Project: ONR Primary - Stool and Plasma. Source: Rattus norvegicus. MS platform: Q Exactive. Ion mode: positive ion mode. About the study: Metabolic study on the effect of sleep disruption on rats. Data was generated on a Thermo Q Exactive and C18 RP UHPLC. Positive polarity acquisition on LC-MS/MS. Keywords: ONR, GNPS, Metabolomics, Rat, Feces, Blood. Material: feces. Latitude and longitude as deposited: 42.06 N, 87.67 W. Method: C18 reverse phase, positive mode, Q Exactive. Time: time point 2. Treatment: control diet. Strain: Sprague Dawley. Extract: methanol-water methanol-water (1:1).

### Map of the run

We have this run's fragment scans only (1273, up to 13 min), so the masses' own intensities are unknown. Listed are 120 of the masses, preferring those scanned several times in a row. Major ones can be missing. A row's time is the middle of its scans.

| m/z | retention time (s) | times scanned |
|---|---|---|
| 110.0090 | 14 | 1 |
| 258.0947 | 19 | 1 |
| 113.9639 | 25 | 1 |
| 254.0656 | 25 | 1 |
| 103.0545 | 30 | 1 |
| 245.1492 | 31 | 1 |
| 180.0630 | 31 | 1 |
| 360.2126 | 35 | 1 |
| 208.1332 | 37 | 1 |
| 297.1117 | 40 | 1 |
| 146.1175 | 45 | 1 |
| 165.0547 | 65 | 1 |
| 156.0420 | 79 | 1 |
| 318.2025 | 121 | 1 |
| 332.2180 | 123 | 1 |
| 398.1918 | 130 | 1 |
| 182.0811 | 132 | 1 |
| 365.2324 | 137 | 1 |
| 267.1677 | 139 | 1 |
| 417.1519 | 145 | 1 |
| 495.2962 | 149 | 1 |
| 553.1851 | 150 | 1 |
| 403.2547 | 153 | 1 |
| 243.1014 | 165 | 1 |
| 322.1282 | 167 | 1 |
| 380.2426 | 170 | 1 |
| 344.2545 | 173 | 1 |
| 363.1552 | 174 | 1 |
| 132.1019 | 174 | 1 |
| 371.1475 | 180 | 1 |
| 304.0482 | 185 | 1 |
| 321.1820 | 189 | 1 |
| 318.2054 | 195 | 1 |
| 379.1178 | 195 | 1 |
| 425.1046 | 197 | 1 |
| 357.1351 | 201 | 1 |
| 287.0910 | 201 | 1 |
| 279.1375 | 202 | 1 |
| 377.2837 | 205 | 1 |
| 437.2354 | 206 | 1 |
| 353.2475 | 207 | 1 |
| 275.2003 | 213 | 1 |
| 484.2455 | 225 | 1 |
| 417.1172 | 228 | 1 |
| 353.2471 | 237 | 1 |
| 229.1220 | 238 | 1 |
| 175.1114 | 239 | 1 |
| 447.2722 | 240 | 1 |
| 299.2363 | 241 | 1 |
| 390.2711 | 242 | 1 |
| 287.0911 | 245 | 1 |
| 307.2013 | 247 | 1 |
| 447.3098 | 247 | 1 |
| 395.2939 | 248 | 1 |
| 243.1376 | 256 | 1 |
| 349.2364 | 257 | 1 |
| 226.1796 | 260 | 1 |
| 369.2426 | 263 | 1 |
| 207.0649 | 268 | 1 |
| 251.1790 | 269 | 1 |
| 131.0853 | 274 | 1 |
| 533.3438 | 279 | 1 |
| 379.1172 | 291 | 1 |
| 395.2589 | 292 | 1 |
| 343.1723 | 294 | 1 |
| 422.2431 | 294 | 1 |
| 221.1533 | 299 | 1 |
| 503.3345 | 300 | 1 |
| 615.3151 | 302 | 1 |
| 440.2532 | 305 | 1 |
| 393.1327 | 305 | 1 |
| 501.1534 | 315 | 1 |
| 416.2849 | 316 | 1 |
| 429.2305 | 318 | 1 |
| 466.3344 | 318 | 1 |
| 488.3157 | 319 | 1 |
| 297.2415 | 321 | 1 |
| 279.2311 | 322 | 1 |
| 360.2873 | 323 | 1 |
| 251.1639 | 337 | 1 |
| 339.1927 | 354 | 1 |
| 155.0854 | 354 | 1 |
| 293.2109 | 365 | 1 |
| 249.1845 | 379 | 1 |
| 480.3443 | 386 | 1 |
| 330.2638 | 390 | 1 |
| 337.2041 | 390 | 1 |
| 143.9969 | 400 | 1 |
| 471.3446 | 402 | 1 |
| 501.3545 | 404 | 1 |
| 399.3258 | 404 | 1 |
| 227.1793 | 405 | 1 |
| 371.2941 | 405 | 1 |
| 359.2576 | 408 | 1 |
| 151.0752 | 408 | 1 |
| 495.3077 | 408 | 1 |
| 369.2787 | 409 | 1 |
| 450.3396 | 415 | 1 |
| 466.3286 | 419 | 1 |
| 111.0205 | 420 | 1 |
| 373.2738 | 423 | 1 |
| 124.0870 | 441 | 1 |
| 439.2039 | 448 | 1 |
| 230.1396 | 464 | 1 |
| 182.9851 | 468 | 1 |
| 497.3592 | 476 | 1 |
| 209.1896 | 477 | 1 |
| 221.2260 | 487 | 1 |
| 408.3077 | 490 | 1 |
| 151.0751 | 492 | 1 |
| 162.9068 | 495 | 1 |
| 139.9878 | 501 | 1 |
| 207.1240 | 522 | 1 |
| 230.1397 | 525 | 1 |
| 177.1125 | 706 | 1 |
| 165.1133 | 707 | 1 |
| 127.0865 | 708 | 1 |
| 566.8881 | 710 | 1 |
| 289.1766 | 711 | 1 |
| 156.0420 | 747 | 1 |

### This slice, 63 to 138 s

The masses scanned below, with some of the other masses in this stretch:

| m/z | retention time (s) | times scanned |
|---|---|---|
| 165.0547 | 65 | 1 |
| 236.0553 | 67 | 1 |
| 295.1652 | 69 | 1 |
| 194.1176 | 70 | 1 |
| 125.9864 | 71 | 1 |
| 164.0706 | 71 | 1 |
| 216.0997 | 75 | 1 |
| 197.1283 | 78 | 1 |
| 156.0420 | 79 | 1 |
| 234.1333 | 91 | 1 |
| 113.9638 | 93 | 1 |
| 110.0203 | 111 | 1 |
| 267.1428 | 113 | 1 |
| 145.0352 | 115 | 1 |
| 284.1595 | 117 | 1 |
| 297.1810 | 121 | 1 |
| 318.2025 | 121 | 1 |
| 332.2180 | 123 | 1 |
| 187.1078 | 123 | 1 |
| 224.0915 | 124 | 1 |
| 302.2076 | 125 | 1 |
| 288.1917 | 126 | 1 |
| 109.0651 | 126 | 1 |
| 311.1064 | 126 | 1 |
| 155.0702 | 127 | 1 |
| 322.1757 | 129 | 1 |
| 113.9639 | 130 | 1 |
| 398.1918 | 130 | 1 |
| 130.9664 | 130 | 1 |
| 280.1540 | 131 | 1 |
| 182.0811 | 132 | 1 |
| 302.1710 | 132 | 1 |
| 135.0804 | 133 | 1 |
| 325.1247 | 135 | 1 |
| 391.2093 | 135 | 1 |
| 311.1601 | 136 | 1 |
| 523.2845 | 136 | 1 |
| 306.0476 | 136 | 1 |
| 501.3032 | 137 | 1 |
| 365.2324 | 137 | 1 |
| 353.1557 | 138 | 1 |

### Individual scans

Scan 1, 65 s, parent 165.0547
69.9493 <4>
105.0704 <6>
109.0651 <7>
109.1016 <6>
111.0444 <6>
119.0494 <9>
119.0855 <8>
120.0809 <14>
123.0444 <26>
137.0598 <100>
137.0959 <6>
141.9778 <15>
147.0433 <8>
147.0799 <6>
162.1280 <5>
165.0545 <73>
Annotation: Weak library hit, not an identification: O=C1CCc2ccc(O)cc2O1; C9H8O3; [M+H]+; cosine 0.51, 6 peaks. Ranked ion formulas (unconfirmed): C9H9O3+, score 0.96. Under C9H9O3+: fragments: 147.0433 C9H7O2+, 137.0598 C8H9O2+, 123.0444 C7H7O2+, 119.0494 C8H7O+, 111.0444 C6H7O2+, 109.0651 C7H9O+. Losses from the precursor: CO to 137.0598, C2H2O to 123.0444.

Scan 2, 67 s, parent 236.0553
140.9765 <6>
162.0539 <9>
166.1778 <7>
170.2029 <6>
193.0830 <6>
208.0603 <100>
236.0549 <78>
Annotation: Ion formula probably C11H10NO5+. (p = 0.71).
Ranked candidates for C11H9NO5 [M+H]+:
0.17 O=C(O)c1cc(=O)c2c(CO)ccc(O)c2[nH]1
0.08 O=C1CCn2c1cc1c(c2=O)COC(=O)C1O
0.04 4-hydroxy-7-methoxy-1-oxo-2H-isoquinoline-3-carboxylic acid, COc1ccc2c(O)c(C(=O)O)[nH]c(=O)c2c1
0.71 not listed
Fragment ions:
m/z 208.0603 C10H10NO4+ (CO lost)
m/z 236.0549 C11H10NO5+ precursor

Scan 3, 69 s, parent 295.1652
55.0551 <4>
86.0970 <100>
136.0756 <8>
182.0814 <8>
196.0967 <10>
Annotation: [M+H]+ of C15H22N2O4; a weak lead is H-Leu-Tyr-OH, CC(C)CC(N)C(=O)NC(Cc1ccc(O)cc1)C(=O)O or something close to it. (p = 0.64). Likely class: Carboxylic acids and derivatives.
Fragment ions:
m/z 55.0551 C4H7+
m/z 86.0970 C5H12N+
m/z 136.0756 C8H10NO+ (C7H13NO3 lost)
m/z 182.0814 C9H12NO3+ (C6H11NO lost)
m/z 196.0967 C10H14NO3+ (C5H9NO lost)

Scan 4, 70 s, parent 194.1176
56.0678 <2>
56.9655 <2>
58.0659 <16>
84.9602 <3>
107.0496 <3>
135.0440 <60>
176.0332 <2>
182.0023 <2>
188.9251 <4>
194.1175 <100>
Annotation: Tentatively (4-carboxyphenyl)methyl-trimethylazanium, C[N+](C)(C)Cc1ccc(C(=O)O)cc1 (C11H16NO2, [M]+). (p = 0.57).
Ranked candidates for C11H16NO2 [M]+:
0.57 (4-carboxyphenyl)methyl-trimethylazanium, C[N+](C)(C)Cc1ccc(C(=O)O)cc1
0.06 (3-carboxyphenyl)methyl-trimethylazanium, C[N+](C)(C)Cc1cccc(C(=O)O)c1
0.37 not listed
Fragment ions:
m/z 58.0659 C3H8N+ (C8H8O2 lost)
m/z 107.0496 C7H7O+ (C4H9NO lost)
m/z 135.0440 C8H7O2+ (C3H9N lost)
m/z 194.1175 C11H16NO2+ precursor

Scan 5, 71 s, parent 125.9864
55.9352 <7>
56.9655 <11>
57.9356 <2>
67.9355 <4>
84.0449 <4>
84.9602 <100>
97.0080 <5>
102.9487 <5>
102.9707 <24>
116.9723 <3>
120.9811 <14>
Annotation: Reads as calcium adduct ion (CaC3H4NO2+). (p = 0.65)

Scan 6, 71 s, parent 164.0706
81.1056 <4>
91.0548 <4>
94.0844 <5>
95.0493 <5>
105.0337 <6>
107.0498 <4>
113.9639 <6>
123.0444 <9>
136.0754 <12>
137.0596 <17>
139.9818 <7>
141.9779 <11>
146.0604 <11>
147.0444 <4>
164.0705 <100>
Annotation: The ion is C9H10NO2+. (p = 0.99).
Fragment ions:
m/z 91.0548 C7H7+ (C2H3NO2 lost)
m/z 95.0493 C6H7O+ (C3H3NO lost)
m/z 105.0337 C7H5O+ (C2H5NO lost)
m/z 107.0498 C7H7O+ (C2H3NO lost)
m/z 123.0444 C7H7O2+ (C2H3N lost)
m/z 136.0754 C8H10NO+ (CO lost)
m/z 137.0596 C8H9O2+ (HCN lost)
m/z 146.0604 C9H8NO+ (H2O lost)
m/z 147.0444 C9H7O2+ (NH3 lost)
m/z 164.0705 C9H10NO2+ precursor

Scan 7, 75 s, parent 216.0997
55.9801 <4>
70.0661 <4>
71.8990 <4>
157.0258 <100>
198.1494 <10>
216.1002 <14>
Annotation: Ion formula probably C11H15NNaO2+. This scan alone may not settle the call. (p = 0.72).
Fragment ions:
m/z 157.0258 C8H6NaO2+ (C3H9N lost)
m/z 216.1002 C11H15NNaO2+ precursor

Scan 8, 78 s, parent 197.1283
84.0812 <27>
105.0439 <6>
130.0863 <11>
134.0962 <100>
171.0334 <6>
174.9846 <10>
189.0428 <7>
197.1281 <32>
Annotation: Likely alpha-Amino-1H-pyrrole-1-hexanoic acid, NC(CCCCn1cccc1)C(=O)O (C10H16N2O2, [M+H]+). (p = 0.71). Likely class: Carboxylic acids and derivatives.
Ranked candidates for C10H16N2O2 [M+H]+:
0.71 alpha-Amino-1H-pyrrole-1-hexanoic acid, NC(CCCCn1cccc1)C(=O)O
0.29 not listed
Fragment ions:
m/z 84.0812 C5H10N+ (C5H7NO2 lost)
m/z 105.0439 C6H5N2+
m/z 130.0863 C6H12NO2+ from *CCCCC(N)C(=O)O
m/z 134.0962 C9H12N+ (CH5NO2 lost)
m/z 197.1281 C10H17N2O2+ precursor

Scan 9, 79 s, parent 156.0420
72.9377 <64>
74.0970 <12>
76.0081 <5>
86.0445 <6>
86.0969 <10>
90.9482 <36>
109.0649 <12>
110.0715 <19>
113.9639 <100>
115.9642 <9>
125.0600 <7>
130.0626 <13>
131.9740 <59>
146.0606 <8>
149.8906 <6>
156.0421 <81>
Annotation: Ion formula probably C8H7NNaO+. This ion alone may not settle the call. Much of the strong signal is not assigned to this ion.

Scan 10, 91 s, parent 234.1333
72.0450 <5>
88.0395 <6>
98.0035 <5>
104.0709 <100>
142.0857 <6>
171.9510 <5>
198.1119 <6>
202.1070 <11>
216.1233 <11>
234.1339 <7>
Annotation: Tentatively Methyl pantothenate, COC(=O)CCNC(=O)C(O)C(C)(C)CO (C10H19NO5, [M+H]+). (p = 0.66). Likely class: Carboxylic acids and derivatives.
Ranked candidates for C10H19NO5 [M+H]+:
0.66 Methyl pantothenate, COC(=O)CCNC(=O)C(O)C(C)(C)CO
0.34 not listed
Fragment ions:
m/z 72.0450 C3H6NO+ (C7H14O4 lost)
m/z 88.0395 C3H6NO2+ (C7H14O3 lost)
m/z 104.0709 C4H10NO2+ (C6H10O3 lost)
m/z 142.0857 C7H12NO2+ (C3H8O3 lost)
m/z 198.1119 C10H16NO3+ (2 H2O lost)
m/z 202.1070 C9H16NO4+ (CH4O lost)
m/z 216.1233 C10H18NO4+ (H2O lost)
m/z 234.1339 C10H20NO5+ precursor

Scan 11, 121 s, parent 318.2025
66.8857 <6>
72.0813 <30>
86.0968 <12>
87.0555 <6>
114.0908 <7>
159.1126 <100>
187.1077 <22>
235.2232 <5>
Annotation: Ion C14H28N3O5+, likely [M+H]+ of C14H27N3O5; structure open. (p = 1.00). Likely class: Carboxylic acids and derivatives.
Ranked candidates for C14H27N3O5 [M+H]+:
0.15 Ser-Val-Leu, CC(C)CC(NC(=O)C(NC(=O)C(N)CO)C(C)C)C(=O)O
0.12 Ser-Val-Ile, CCC(C)C(NC(=O)C(NC(=O)C(N)CO)C(C)C)C(=O)O
0.73 not listed
Fragment ions:
m/z 72.0813 C4H10N+
m/z 86.0968 C5H12N+
m/z 87.0555 C3H7N2O+
m/z 114.0908 C6H12NO+
m/z 159.1126 C7H15N2O2+ (C7H13NO3 lost)
m/z 187.1077 C8H15N2O3+ (C6H13NO2 lost)

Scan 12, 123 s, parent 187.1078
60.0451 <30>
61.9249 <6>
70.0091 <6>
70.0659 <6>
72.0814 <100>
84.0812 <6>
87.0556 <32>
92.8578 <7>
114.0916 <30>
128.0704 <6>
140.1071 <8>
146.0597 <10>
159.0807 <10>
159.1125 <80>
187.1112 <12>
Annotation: The ion is C8H15N2O3+. (p = 1.00). Likely class: Carboxylic acids and derivatives.
Ranked candidates for C8H14N2O3 [M+H]+:
0.33 3-(hydroxymethyl)-6-propan-2-ylpiperazine-2,5-dione, CC(C)C1NC(=O)C(CO)NC1=O
0.67 not listed
Fragment ions:
m/z 60.0451 C2H6NO+ (C6H9NO2 lost)
m/z 70.0659 C4H8N+ (C4H7NO3 lost)
m/z 72.0814 C4H10N+ (C4H5NO3 lost)
m/z 84.0812 C5H10N+ (C3H5NO3 lost)
m/z 87.0556 C3H7N2O+ (C5H8O2 lost)
m/z 114.0916 C6H12NO+ (C2H3NO2 lost)
m/z 128.0704 C6H10NO2+ (C2H5NO lost)
m/z 159.1125 C7H15N2O2+ (CO lost)

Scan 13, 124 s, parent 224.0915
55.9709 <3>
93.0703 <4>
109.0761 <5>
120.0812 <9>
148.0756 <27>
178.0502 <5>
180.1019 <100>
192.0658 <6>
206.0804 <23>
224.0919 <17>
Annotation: Ion C11H14NO4+, likely [M+H]+ of C11H13NO4; structure open. (p = 0.94).
Fragment ions:
m/z 93.0703 C7H9+ (C4H5NO4 lost)
m/z 120.0812 C8H10N+ (C3H4O4 lost)
m/z 148.0756 C9H10NO+ (C2H4O3 lost)
m/z 178.0502 C9H8NO3+ (C2H6O lost)
m/z 180.1019 C10H14NO2+ (CO2 lost)
m/z 192.0658 C10H10NO3+ (CH4O lost)
m/z 206.0804 C11H12NO3+ (H2O lost)
m/z 224.0919 C11H14NO4+ precursor

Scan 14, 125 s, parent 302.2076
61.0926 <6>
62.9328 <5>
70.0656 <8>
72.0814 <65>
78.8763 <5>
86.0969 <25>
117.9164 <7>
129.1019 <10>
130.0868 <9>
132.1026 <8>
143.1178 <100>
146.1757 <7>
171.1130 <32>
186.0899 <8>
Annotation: Ion C14H28N3O4+, likely [M+H]+ of C14H27N3O4; structure open. (p = 0.97).
Ranked candidates for C14H27N3O4 [M+H]+:
0.17 Ala-Val-Ile, CCC(C)C(NC(=O)C(NC(=O)C(C)N)C(C)C)C(=O)O
0.12 Ala-Val-Leu, CC(C)CC(NC(=O)C(NC(=O)C(C)N)C(C)C)C(=O)O
0.71 not listed
Fragment ions:
m/z 70.0656 C4H8N+
m/z 72.0814 C4H10N+
m/z 86.0969 C5H12N+
m/z 129.1019 C6H13N2O+ (C8H15NO3 lost)
m/z 130.0868 C6H12NO2+ (C8H16N2O2 lost)
m/z 132.1026 C6H14NO2+ (C8H14N2O2 lost)
m/z 143.1178 C7H15N2O+ (C7H13NO3 lost)
m/z 171.1130 C8H15N2O2+ (C6H13NO2 lost)

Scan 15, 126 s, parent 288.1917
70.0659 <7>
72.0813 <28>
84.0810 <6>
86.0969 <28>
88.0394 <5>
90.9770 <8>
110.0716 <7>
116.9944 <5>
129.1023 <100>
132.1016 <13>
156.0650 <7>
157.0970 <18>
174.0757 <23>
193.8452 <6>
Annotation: Ion C13H26N3O4+, likely [M+H]+ of C13H25N3O4; structure open. (p = 0.96). Likely class: Carboxylic acids and derivatives.
Ranked candidates for C13H25N3O4 [M+H]+:
0.32 Gly-Val-Leu, CC(C)CC(NC(=O)C(NC(=O)CN)C(C)C)C(=O)O
0.07 Gly-Val-Ile, CCC(C)C(NC(=O)C(NC(=O)CN)C(C)C)C(=O)O
0.61 not listed
Fragment ions:
m/z 70.0659 C4H8N+
m/z 72.0813 C4H10N+
m/z 84.0810 C5H10N+
m/z 86.0969 C5H12N+
m/z 88.0394 C3H6NO2+
m/z 110.0716 C5H8N3+ (C8H18O4 lost)
m/z 129.1023 C6H13N2O+ (C7H13NO3 lost)
m/z 132.1016 C6H14NO2+ (C7H12N2O2 lost)
m/z 156.0650 C7H10NO3+ (C6H16N2O lost)
m/z 157.0970 C7H13N2O2+ (C6H13NO2 lost)
m/z 174.0757 C7H12NO4+ (C6H14N2 lost)

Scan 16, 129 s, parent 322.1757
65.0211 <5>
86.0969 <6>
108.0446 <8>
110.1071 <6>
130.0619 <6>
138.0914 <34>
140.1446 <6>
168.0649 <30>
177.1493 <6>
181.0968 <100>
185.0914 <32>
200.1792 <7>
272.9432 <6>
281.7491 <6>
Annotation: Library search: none. No confident formula. Small ions: 138.0914 C8H12NO+, 108.0446 C6H6NO+, 86.0969 C5H12N+.

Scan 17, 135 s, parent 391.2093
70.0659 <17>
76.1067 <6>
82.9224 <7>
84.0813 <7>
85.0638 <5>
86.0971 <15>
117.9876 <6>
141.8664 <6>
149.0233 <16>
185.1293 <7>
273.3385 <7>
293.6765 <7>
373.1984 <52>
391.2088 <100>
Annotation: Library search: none. No confident formula. Losses from the precursor: H2O to 373.1984. Small ions: 86.0971 C5H12N+, 84.0813 C5H10N+.

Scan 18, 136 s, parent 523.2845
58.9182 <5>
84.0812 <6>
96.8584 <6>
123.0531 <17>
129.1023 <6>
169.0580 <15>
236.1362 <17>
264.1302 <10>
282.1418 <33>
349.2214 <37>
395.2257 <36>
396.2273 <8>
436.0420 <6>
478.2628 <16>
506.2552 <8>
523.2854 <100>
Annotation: Ion formula probably C22H40N6NaO7+. (p = 0.84).
Fragment ions:
m/z 84.0812 C5H10N+
m/z 123.0531 C4H8N2NaO+
m/z 129.1023 C6H13N2O+
m/z 169.0580 C5H10N2NaO3+
m/z 264.1302 C8H18N5O5+
m/z 478.2628 C21H37N5NaO6+ (CH3NO lost)
m/z 523.2854 C22H40N6NaO7+ precursor

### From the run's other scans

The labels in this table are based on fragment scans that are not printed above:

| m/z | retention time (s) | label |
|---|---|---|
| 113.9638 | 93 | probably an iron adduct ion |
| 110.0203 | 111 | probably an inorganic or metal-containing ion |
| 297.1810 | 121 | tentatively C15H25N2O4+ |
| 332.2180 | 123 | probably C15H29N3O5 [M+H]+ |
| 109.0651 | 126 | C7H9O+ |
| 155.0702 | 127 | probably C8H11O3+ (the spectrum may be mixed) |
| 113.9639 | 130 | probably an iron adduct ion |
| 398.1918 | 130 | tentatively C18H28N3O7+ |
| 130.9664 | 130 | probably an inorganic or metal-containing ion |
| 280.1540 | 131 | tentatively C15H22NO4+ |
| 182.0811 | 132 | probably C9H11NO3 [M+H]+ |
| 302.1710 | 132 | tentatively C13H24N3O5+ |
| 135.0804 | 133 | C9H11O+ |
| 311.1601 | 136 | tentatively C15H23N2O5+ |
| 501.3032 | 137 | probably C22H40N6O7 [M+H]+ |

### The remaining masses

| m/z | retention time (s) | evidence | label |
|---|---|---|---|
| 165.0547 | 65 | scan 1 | not assigned |
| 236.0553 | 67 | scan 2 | tentatively C11H10NO5+ |
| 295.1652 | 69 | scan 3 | tentatively H-Leu-Tyr-OH or an isomer, C15H22N2O4 [M+H]+ |
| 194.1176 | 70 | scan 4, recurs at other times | tentatively (4-carboxyphenyl)methyl-trimethylazanium, C11H16NO2 [M]+, usually a lab contaminant (perhaps background, or a peak's tail) |
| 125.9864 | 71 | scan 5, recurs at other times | probably a calcium adduct ion (perhaps background, or a peak's tail) |
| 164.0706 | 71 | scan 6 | C9H10NO2+ |
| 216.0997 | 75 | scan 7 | tentatively C11H15NNaO2+ |
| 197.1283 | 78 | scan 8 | likely alpha-Amino-1H-pyrrole-1-hexanoic acid, C10H16N2O2 [M+H]+ |
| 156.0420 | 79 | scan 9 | tentatively C8H7NNaO+ (the spectrum may be mixed) |
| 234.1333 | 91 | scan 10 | tentatively Methyl pantothenate, C10H19NO5 [M+H]+ |
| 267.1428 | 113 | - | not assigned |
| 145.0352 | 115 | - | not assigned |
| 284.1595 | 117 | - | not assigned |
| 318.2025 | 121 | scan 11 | probably C14H27N3O5 [M+H]+ |
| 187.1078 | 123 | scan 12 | C8H15N2O3+ |
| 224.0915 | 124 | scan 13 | probably C11H13NO4 [M+H]+ |
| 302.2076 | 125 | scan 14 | probably C14H27N3O4 [M+H]+ |
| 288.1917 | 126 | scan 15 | probably C13H25N3O4 [M+H]+ |
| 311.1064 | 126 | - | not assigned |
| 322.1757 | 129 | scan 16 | not assigned |
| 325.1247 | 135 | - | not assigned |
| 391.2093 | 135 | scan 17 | not assigned |
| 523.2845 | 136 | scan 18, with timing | probably [M+Na]+ of the molecule that gives 501.3032 (C22H40N6O7) |
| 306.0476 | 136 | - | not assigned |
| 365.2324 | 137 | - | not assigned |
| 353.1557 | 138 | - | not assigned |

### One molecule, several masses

- At 137 s, 2 masses probably come from one molecule, C22H40N6O7: 501.3032 [M+H]+ and 523.2845 [M+Na]+.